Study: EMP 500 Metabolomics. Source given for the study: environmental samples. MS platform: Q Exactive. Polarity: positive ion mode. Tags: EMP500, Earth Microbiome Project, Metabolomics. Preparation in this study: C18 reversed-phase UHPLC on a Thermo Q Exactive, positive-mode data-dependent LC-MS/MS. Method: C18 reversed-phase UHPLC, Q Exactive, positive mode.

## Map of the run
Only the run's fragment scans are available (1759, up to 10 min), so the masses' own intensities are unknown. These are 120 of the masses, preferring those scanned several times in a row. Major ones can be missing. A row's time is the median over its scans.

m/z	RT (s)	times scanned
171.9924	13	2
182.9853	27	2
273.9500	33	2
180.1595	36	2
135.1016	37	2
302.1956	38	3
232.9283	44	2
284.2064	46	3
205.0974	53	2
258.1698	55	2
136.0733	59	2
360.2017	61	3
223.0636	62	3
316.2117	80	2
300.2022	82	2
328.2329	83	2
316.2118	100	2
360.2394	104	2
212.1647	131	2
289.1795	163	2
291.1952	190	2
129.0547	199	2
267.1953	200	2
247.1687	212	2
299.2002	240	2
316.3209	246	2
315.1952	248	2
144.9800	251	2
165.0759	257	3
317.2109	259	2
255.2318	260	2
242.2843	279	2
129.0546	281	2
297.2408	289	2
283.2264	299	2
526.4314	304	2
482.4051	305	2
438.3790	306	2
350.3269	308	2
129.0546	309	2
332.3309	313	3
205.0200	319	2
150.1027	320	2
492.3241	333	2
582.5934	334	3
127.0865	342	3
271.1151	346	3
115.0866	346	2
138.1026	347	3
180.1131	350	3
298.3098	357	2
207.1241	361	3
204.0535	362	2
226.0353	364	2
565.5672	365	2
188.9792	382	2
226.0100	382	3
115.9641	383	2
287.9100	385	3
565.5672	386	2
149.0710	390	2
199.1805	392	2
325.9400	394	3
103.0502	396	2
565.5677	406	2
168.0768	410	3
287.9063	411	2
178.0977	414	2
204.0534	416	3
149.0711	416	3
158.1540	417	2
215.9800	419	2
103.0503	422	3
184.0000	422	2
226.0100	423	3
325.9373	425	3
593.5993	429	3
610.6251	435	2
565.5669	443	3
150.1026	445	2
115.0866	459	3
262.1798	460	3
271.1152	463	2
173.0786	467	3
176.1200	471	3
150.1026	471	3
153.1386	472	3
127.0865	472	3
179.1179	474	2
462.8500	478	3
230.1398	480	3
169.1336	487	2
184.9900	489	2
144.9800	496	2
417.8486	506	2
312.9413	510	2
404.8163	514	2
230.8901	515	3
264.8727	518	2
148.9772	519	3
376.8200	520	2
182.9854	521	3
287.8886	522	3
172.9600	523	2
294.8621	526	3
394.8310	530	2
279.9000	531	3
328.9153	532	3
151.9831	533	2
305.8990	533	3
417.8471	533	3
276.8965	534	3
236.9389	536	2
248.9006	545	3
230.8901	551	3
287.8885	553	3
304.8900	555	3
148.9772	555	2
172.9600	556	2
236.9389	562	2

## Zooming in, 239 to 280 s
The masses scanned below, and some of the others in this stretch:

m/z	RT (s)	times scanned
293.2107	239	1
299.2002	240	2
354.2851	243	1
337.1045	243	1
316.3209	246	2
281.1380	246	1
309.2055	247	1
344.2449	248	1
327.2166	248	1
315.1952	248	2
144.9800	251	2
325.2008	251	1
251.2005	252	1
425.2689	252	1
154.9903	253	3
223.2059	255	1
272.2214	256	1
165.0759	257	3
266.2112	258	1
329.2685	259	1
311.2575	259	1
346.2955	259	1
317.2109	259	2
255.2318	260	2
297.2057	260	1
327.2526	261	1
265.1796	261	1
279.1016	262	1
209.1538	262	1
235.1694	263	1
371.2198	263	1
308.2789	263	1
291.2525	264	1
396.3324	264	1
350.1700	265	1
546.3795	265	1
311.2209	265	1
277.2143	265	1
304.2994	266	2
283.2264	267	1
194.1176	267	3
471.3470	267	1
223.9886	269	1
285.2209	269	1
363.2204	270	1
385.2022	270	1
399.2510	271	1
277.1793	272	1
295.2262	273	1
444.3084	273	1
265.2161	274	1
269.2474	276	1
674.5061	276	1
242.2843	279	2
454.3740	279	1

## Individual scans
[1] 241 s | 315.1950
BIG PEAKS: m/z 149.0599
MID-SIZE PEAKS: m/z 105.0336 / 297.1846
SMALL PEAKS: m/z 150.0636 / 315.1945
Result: Best ion formula, uncertain: C20H27O3+. This scan alone may not settle the call. Estimated probability 0.86.
Peaks: 105.0336 C7H5O+ | 149.0599 C9H9O2+ loss of C11H18O | 297.1846 C20H25O2+ loss of H2O | 315.1945 C20H27O3+ precursor

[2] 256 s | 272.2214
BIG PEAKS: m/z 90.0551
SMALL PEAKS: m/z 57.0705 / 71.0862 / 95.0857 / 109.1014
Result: [M+H]+ of C15H29NO3; probably 2-(dodecanoylamino)propanoic acid, CCCCCCCCCCCC(=O)NC(C)C(=O)O or a near isomer. Estimated probability 0.81.
Structure candidates for C15H29NO3 [M+H]+, most likely first: 2-(dodecanoylamino)propanoic acid, CCCCCCCCCCCC(=O)NC(C)C(=O)O (0.40) | N-Dodecanoyl-N-methylglycine, CCCCCCCCCCCC(=O)N(C)CC(=O)O (0.17) | none of these (0.43)
Peaks: 57.0705 C4H9+ | 71.0862 C5H11+ | 90.0551 C3H8NO2+ loss of C12H22O | 95.0857 C7H11+ loss of C8H19NO3 | 109.1014 C8H13+ loss of C7H17NO3

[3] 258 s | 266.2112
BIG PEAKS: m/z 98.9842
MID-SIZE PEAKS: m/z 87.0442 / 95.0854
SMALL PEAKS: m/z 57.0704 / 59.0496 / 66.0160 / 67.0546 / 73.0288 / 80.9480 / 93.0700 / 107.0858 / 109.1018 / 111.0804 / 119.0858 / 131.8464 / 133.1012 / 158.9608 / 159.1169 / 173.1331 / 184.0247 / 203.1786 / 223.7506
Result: Best ion formula, uncertain: C16H28NO2+. This ion alone may not settle the call.

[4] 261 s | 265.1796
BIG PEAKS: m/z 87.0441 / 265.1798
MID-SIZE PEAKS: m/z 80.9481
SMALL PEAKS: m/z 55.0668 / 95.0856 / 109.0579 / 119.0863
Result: Best ion formula, uncertain: C16H25O3+. Estimated probability 0.83.
Structure candidates for C16H24O3 [M+H]+, most likely first: COc1c(C(C)(C)C)cc(C)cc1C1(C)OCCO1 (0.12) | none of these (0.88)
Peaks: 87.0441 C4H7O2+ loss of C12H18O | 95.0856 C7H11+ loss of C9H14O3 | 119.0863 C9H11+ loss of C7H14O3 | 265.1798 C16H25O3+ precursor

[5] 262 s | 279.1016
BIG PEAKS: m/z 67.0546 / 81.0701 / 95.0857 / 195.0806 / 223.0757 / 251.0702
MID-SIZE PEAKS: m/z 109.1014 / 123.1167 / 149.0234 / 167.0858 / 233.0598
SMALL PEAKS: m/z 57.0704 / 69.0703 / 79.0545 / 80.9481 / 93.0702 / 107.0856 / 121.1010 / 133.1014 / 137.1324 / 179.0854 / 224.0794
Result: Ion C18H15O3+, likely [M+H]+ of C18H14O3; structure open. Estimated probability 0.83.
Structure candidates for C18H14O3 [M+H]+, most likely first: 2-ethoxy-3-phenylnaphthalene-1,4-dione, CCOC1=C(c2ccccc2)C(=O)c2ccccc2C1=O (0.35) | 2-ethoxy-6-phenylnaphthalene-1,4-dione, CCOC1=CC(=O)c2cc(-c3ccccc3)ccc2C1=O (0.05) | none of these (0.60)
Peaks: 67.0546 C5H7+ | 79.0545 C6H7+ | 81.0701 C6H9+ loss of C12H6O3 | 93.0702 C7H9+ loss of C11H6O3 | 149.0234 C8H5O3+ loss of C10H10 | 167.0858 C13H11+ loss of C5H4O3 | 179.0854 C14H11+ loss of C4H4O3 | 195.0806 C14H11O+ loss of C4H4O2 | 223.0757 C15H11O2+ loss of C3H4O | 233.0598 C16H9O2+ loss of C2H6O | 251.0702 C16H11O3+ loss of C2H4

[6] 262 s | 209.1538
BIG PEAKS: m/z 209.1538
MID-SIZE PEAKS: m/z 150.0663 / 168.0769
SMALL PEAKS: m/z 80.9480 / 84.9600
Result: Composition C13H21O2+; not identified further. This scan alone may not settle the call.

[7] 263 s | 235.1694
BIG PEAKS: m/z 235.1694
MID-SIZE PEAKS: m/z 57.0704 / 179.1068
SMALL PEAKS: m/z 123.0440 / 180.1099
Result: Likely 3,5-Ditert-butyl-4-hydroxybenzaldehyde, CC(C)(C)c1cc(C=O)cc(C(C)(C)C)c1O (C15H22O2, [M+H]+). Estimated probability 0.88.
Structure candidates for C15H22O2 [M+H]+, most likely first: 3,5-Ditert-butyl-4-hydroxybenzaldehyde, CC(C)(C)c1cc(C=O)cc(C(C)(C)C)c1O (0.88) | 3,5-Di-tert-butylsalicylaldehyde, CC(C)(C)c1cc(C=O)c(O)c(C(C)(C)C)c1 (0.06) | none of these (0.06)
Peaks: 57.0704 C4H9+ loss of C11H14O2 | 123.0440 C7H7O2+ loss of C8H16 | 179.1068 C11H15O2+ loss of C4H8 | 235.1694 C15H23O2+ precursor

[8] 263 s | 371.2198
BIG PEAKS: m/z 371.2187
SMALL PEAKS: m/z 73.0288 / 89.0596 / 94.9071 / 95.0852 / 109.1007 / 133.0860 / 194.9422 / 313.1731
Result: Best ion formula, uncertain: C21H32NaO4+. Estimated probability 0.51.
Peaks: 73.0288 C3H5O2+ | 95.0852 C7H11+ | 109.1007 C8H13+ | 371.2187 C21H32NaO4+ precursor

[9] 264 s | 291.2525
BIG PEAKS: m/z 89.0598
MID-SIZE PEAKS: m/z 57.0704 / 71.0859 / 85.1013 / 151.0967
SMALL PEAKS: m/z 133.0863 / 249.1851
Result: [M+H]+ of C16H34O4; probably 2-[2-(2-decoxyethoxy)ethoxy]ethanol, CCCCCCCCCCOCCOCCOCCO or a near isomer. Estimated probability 0.72.
Peaks: 57.0704 C4H9+ | 71.0859 C5H11+ | 85.1013 C6H13+ | 151.0967 C6H15O4+ loss of C10H20

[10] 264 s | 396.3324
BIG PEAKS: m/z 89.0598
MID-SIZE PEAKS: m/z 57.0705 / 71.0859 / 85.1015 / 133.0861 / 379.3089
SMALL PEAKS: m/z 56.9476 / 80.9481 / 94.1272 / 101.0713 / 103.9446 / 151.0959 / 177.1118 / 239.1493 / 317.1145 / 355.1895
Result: Tentatively 2-[2-[2-[2-(2-decoxyethoxy)ethoxy]ethoxy]ethoxy]ethanol, CCCCCCCCCCOCCOCCOCCOCCOCCO or a related isomer (C20H42O6, [M+NH4]+). Estimated probability 0.51. Likely class: Organooxygen compounds.
Peaks: 57.0705 C4H9+ | 71.0859 C5H11+ | 85.1015 C6H13+ | 89.0598 C4H9O2+ | 133.0861 C6H13O3+ | 151.0959 C6H15O4+ | 177.1118 C8H17O4+ | 239.1493 C10H23O6+ loss of C10H23N

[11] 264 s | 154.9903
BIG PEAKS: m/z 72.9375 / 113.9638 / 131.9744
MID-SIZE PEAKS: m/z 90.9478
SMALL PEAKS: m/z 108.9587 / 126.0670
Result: Likely inorganic or metal-containing ion. Estimated probability 0.80.

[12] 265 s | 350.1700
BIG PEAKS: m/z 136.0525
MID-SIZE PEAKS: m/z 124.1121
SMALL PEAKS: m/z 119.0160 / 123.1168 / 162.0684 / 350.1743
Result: Fragments with one fitting formula: 124.1121 C8H14N+, 123.1168 C9H15+.

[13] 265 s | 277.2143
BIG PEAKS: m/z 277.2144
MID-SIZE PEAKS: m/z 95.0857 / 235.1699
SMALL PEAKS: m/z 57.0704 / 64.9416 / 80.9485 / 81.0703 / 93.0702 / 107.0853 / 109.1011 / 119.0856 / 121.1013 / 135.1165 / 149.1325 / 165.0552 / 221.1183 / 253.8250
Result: Fragments with one fitting formula: 149.1325 C11H17+, 135.1165 C10H15+, 119.0856 C9H11+, 109.1011 C8H13+, 107.0853 C8H11+, 95.0857 C7H11+, 81.0703 C6H9+, 57.0704 C4H9+.

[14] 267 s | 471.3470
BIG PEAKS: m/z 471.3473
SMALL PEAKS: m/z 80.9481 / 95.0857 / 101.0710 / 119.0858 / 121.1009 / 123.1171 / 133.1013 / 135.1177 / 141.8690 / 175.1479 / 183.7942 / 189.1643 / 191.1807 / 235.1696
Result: Tentatively enoxolone, CC1(C(=O)O)CCC2(C)CCC3(C)C(=CC(=O)C4C5(C)CCC(O)C(C)(C)C5CCC43C)C2C1 or a related isomer (C30H46O4, [M+H]+). Estimated probability 0.52.
Structure candidates for C30H46O4 [M+H]+, most likely first: enoxolone, CC1(C(=O)O)CCC2(C)CCC3(C)C(=CC(=O)C4C5(C)CCC(O)C(C)(C)C5CCC43C)C2C1 (0.47) | 11-Keto-beta-boswellic acid, CC1CCC2(C)CCC3(C)C(=CC(=O)C4C5(C)CCC(O)C(C)(C(=O)O)C5CCC43C)C2C1C (0.07) | Obtusilin, CC1CCC2(C(=O)O)CCC3(C)C(=CC(=O)C4C5(C)CCC(O)C(C)(C)C5CCC43C)C2C1C (0.06) | COC(=O)C1CCC2(C)CCC3(C)C(=CC(=O)C4C5(C)CCC(O)C(C)(C)C5CCC43C)C2C1 (0.04) | CC1(C=O)CCC2(C(=O)O)CCC3(C)C(=CCC4C5(C)CCC(O)C(C)(C)C5CCC43C)C2C1 (0.03) | none of these (0.33)
Peaks: 95.0857 C7H11+ | 119.0858 C9H11+ | 121.1009 C9H13+ | 123.1171 C9H15+ | 133.1013 C10H13+ | 135.1177 C10H15+ | 175.1479 C13H19+ | 189.1643 C14H21+ | 235.1696 C15H23O2+ | 471.3473 C30H47O4+ precursor

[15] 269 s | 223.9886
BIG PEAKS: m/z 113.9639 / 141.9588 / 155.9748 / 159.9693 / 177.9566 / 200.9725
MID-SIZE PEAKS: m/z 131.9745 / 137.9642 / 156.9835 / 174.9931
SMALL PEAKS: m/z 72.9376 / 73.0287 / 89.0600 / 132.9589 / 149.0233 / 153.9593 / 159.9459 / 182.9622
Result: Likely inorganic or metal-containing ion. Estimated probability 0.80.

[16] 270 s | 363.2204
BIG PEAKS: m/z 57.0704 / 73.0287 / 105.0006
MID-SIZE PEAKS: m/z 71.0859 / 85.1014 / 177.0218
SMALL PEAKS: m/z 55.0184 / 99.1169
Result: Best ion formula, uncertain: C18H35O5S+. Estimated probability 0.80.
Structure candidates for C18H34O5S [M+H]+, most likely first: CCCCCCCCCCCCOC(=O)CCS(=O)CCC(=O)O (in silico) (0.17) | none of these (0.83)
Peaks: 55.0184 C3H3O+ | 57.0704 C4H9+ | 71.0859 C5H11+ | 73.0287 C3H5O2+ | 85.1014 C6H13+ | 99.1169 C7H15+ | 105.0006 C3H5O2S+ | 177.0218 C6H9O4S+ loss of C12H26O

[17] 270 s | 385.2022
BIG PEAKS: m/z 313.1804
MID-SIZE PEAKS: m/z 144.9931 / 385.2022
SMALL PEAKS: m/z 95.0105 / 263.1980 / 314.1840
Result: Best ion formula, uncertain: C18H34NaO5S+. Estimated probability 0.71.
Structure candidates for C18H34O5S [M+Na]+, most likely first: CCCCCCCCCCCCOC(=O)CCS(=O)CCC(=O)O (in silico) (0.13) | none of these (0.87)
Peaks: 95.0105 C3H4NaO2+ | 144.9931 C3H6NaO3S+ | 263.1980 C15H28NaO2+ loss of C3H6O3S | 313.1804 C15H30NaO3S+ loss of C3H4O2 | 385.2022 C18H34NaO5S+ precursor

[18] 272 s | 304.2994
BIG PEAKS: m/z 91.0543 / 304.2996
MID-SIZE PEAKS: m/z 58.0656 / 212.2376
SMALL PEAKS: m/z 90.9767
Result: Tentatively Benzododecinium, CCCCCCCCCCCC[N+](C)(C)Cc1ccccc1 or a related isomer (C21H38N, [M]+). Estimated probability 0.69.
Peaks: 58.0656 C3H8N+ | 91.0543 C7H7+ | 212.2376 C14H30N+ loss of C7H8 | 304.2996 C21H38N+ precursor

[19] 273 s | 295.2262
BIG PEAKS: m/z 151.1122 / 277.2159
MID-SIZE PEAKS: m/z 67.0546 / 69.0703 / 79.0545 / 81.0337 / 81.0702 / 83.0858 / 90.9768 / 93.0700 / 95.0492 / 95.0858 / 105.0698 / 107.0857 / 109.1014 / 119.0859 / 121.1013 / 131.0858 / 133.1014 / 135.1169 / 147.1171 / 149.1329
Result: Tentatively the lipid FA 18:3;O (C18H30O3, [M+H]+). Estimated probability 0.55.
Peaks: 67.0546 C5H7+ | 69.0703 C5H9+ | 79.0545 C6H7+ | 81.0337 C5H5O+ | 81.0702 C6H9+ | 83.0858 C6H11+ | 93.0700 C7H9+ | 95.0492 C6H7O+ | 95.0858 C7H11+ | 105.0698 C8H9+ loss of C10H22O3 | 107.0857 C8H11+ loss of C10H20O3 | 109.1014 C8H13+ loss of C10H18O3 | 119.0859 C9H11+ loss of C9H20O3 | 121.1013 C9H13+ loss of C9H18O3 | 131.0858 C10H11+ | 133.1014 C10H13+ loss of C8H18O3 | 135.1169 C10H15+ loss of C8H16O3 | 147.1171 C11H15+ loss of C7H16O3 | 149.1329 C11H17+ loss of C7H14O3 | 151.1122 C10H15O+ loss of C8H16O2 | 277.2159 C18H29O2+ loss of H2O

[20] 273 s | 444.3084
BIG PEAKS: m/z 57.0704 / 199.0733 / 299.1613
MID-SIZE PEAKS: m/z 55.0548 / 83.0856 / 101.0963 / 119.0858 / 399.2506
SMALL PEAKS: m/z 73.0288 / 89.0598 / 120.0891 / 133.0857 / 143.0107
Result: Ion C20H47NO7P+, likely [M+NH4]+ of C20H43O7P; structure open. Estimated probability 0.87.
Peaks: 55.0548 C4H7+ | 57.0704 C4H9+ | 73.0288 C3H5O2+ | 83.0856 C6H11+ | 89.0598 C4H9O2+ | 101.0963 C6H13O+ | 119.0858 C9H11+ | 133.0857 C6H13O3+ | 143.0107 C2H8O5P+ | 199.0733 C6H16O5P+ | 299.1613 C12H28O6P+ loss of C8H19NO | 399.2506 C18H40O7P+ loss of C2H7N

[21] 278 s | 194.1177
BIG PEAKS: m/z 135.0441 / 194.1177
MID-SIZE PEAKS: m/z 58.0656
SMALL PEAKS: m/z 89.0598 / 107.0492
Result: Ion C11H16NO2+, likely [M]+ of C11H16NO2; structure open. Estimated probability 0.88.
Structure candidates for C11H16NO2 [M]+, most likely first: (4-carboxyphenyl)methyl-trimethylazanium, C[N+](C)(C)Cc1ccc(C(=O)O)cc1 (0.57) | (3-carboxyphenyl)methyl-trimethylazanium, C[N+](C)(C)Cc1cccc(C(=O)O)c1 (0.06) | none of these (0.37)
Peaks: 58.0656 C3H8N+ loss of C8H8O2 | 107.0492 C7H7O+ loss of C4H9NO | 135.0441 C8H7O2+ loss of C3H9N | 194.1177 C11H16NO2+ precursor

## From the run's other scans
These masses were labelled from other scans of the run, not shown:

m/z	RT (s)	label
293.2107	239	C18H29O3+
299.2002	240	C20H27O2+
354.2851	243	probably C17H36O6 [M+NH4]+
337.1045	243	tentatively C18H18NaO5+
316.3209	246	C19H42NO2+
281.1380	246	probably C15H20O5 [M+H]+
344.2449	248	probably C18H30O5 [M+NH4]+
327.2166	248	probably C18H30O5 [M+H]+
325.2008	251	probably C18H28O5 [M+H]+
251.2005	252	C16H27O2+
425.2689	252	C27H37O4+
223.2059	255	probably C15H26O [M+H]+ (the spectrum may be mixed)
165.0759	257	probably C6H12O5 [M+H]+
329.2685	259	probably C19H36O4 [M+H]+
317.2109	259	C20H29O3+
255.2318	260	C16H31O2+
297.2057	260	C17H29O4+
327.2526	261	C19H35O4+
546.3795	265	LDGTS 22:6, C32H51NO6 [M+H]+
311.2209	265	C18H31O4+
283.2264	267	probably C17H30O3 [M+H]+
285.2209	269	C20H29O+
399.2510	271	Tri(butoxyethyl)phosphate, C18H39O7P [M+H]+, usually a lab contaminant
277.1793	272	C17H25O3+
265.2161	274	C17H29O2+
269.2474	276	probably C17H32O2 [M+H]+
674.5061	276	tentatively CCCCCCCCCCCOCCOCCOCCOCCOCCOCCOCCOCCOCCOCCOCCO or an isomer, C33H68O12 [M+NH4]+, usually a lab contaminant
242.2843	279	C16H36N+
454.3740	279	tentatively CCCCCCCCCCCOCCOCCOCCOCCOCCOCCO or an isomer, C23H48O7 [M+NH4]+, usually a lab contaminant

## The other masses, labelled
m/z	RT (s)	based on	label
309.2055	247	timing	probably [M+H-H2O]+ of the molecule that gives 327.2166 (C18H30O5)
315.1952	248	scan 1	tentatively C20H27O3+
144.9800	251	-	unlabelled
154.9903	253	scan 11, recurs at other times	probably an inorganic or metal-containing ion (perhaps background, or a peak's tail)
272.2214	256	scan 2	likely 2-(dodecanoylamino)propanoic acid or an isomer, C15H29NO3 [M+H]+
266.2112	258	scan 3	tentatively C16H28NO2+
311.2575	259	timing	probably [M+H-H2O]+ of the molecule that gives 329.2685 (C19H36O4)
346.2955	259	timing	probably [M+NH4]+ of the molecule that gives 329.2685 (C19H36O4)
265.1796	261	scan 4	tentatively C16H25O3+
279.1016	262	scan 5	probably C18H14O3 [M+H]+
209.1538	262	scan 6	probably C13H21O2+
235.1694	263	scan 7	likely 3,5-Ditert-butyl-4-hydroxybenzaldehyde, C15H22O2 [M+H]+, usually a lab contaminant
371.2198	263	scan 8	tentatively C21H32NaO4+
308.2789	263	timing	probably [M+NH4]+ of the molecule that gives 291.2525 (likely 2-[2-(2-decoxyethoxy)ethoxy]ethanol or an isomer), usually a lab contaminant
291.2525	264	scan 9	likely 2-[2-(2-decoxyethoxy)ethoxy]ethanol or an isomer, C16H34O4 [M+H]+, usually a lab contaminant
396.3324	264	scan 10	tentatively 2-[2-[2-[2-(2-decoxyethoxy)ethoxy]ethoxy]ethoxy]ethanol or an isomer, C20H42O6 [M+NH4]+, usually a lab contaminant
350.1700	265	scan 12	unlabelled
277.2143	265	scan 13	unlabelled
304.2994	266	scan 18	tentatively Benzododecinium or an isomer, C21H38N [M]+, usually a lab contaminant
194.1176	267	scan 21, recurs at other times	probably C11H16NO2 [M]+ (perhaps background, or a peak's tail)
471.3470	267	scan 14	tentatively enoxolone or an isomer, C30H46O4 [M+H]+
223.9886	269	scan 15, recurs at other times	probably an inorganic or metal-containing ion (perhaps background, or a peak's tail)
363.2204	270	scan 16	tentatively C18H35O5S+
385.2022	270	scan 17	tentatively C18H34NaO5S+
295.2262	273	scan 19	tentatively FA 18:3;O, C18H30O3 [M+H]+
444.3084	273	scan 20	probably C20H43O7P [M+NH4]+

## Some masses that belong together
- At 248 s, 2 masses probably come from one molecule, C18H30O5: 327.2166 [M+H]+ and 309.2055 [M+H-H2O]+.
- At 259 s, 3 masses probably come from one molecule, C19H36O4: 329.2685 [M+H]+, 346.2955 [M+NH4]+ and 311.2575 [M+H-H2O]+.
- At 264 s, 2 masses probably come from one molecule, likely 2-[2-(2-decoxyethoxy)ethoxy]ethanol or an isomer (C16H34O4), usually a lab contaminant: 291.2525 [M+H]+ and 308.2789 [M+NH4]+.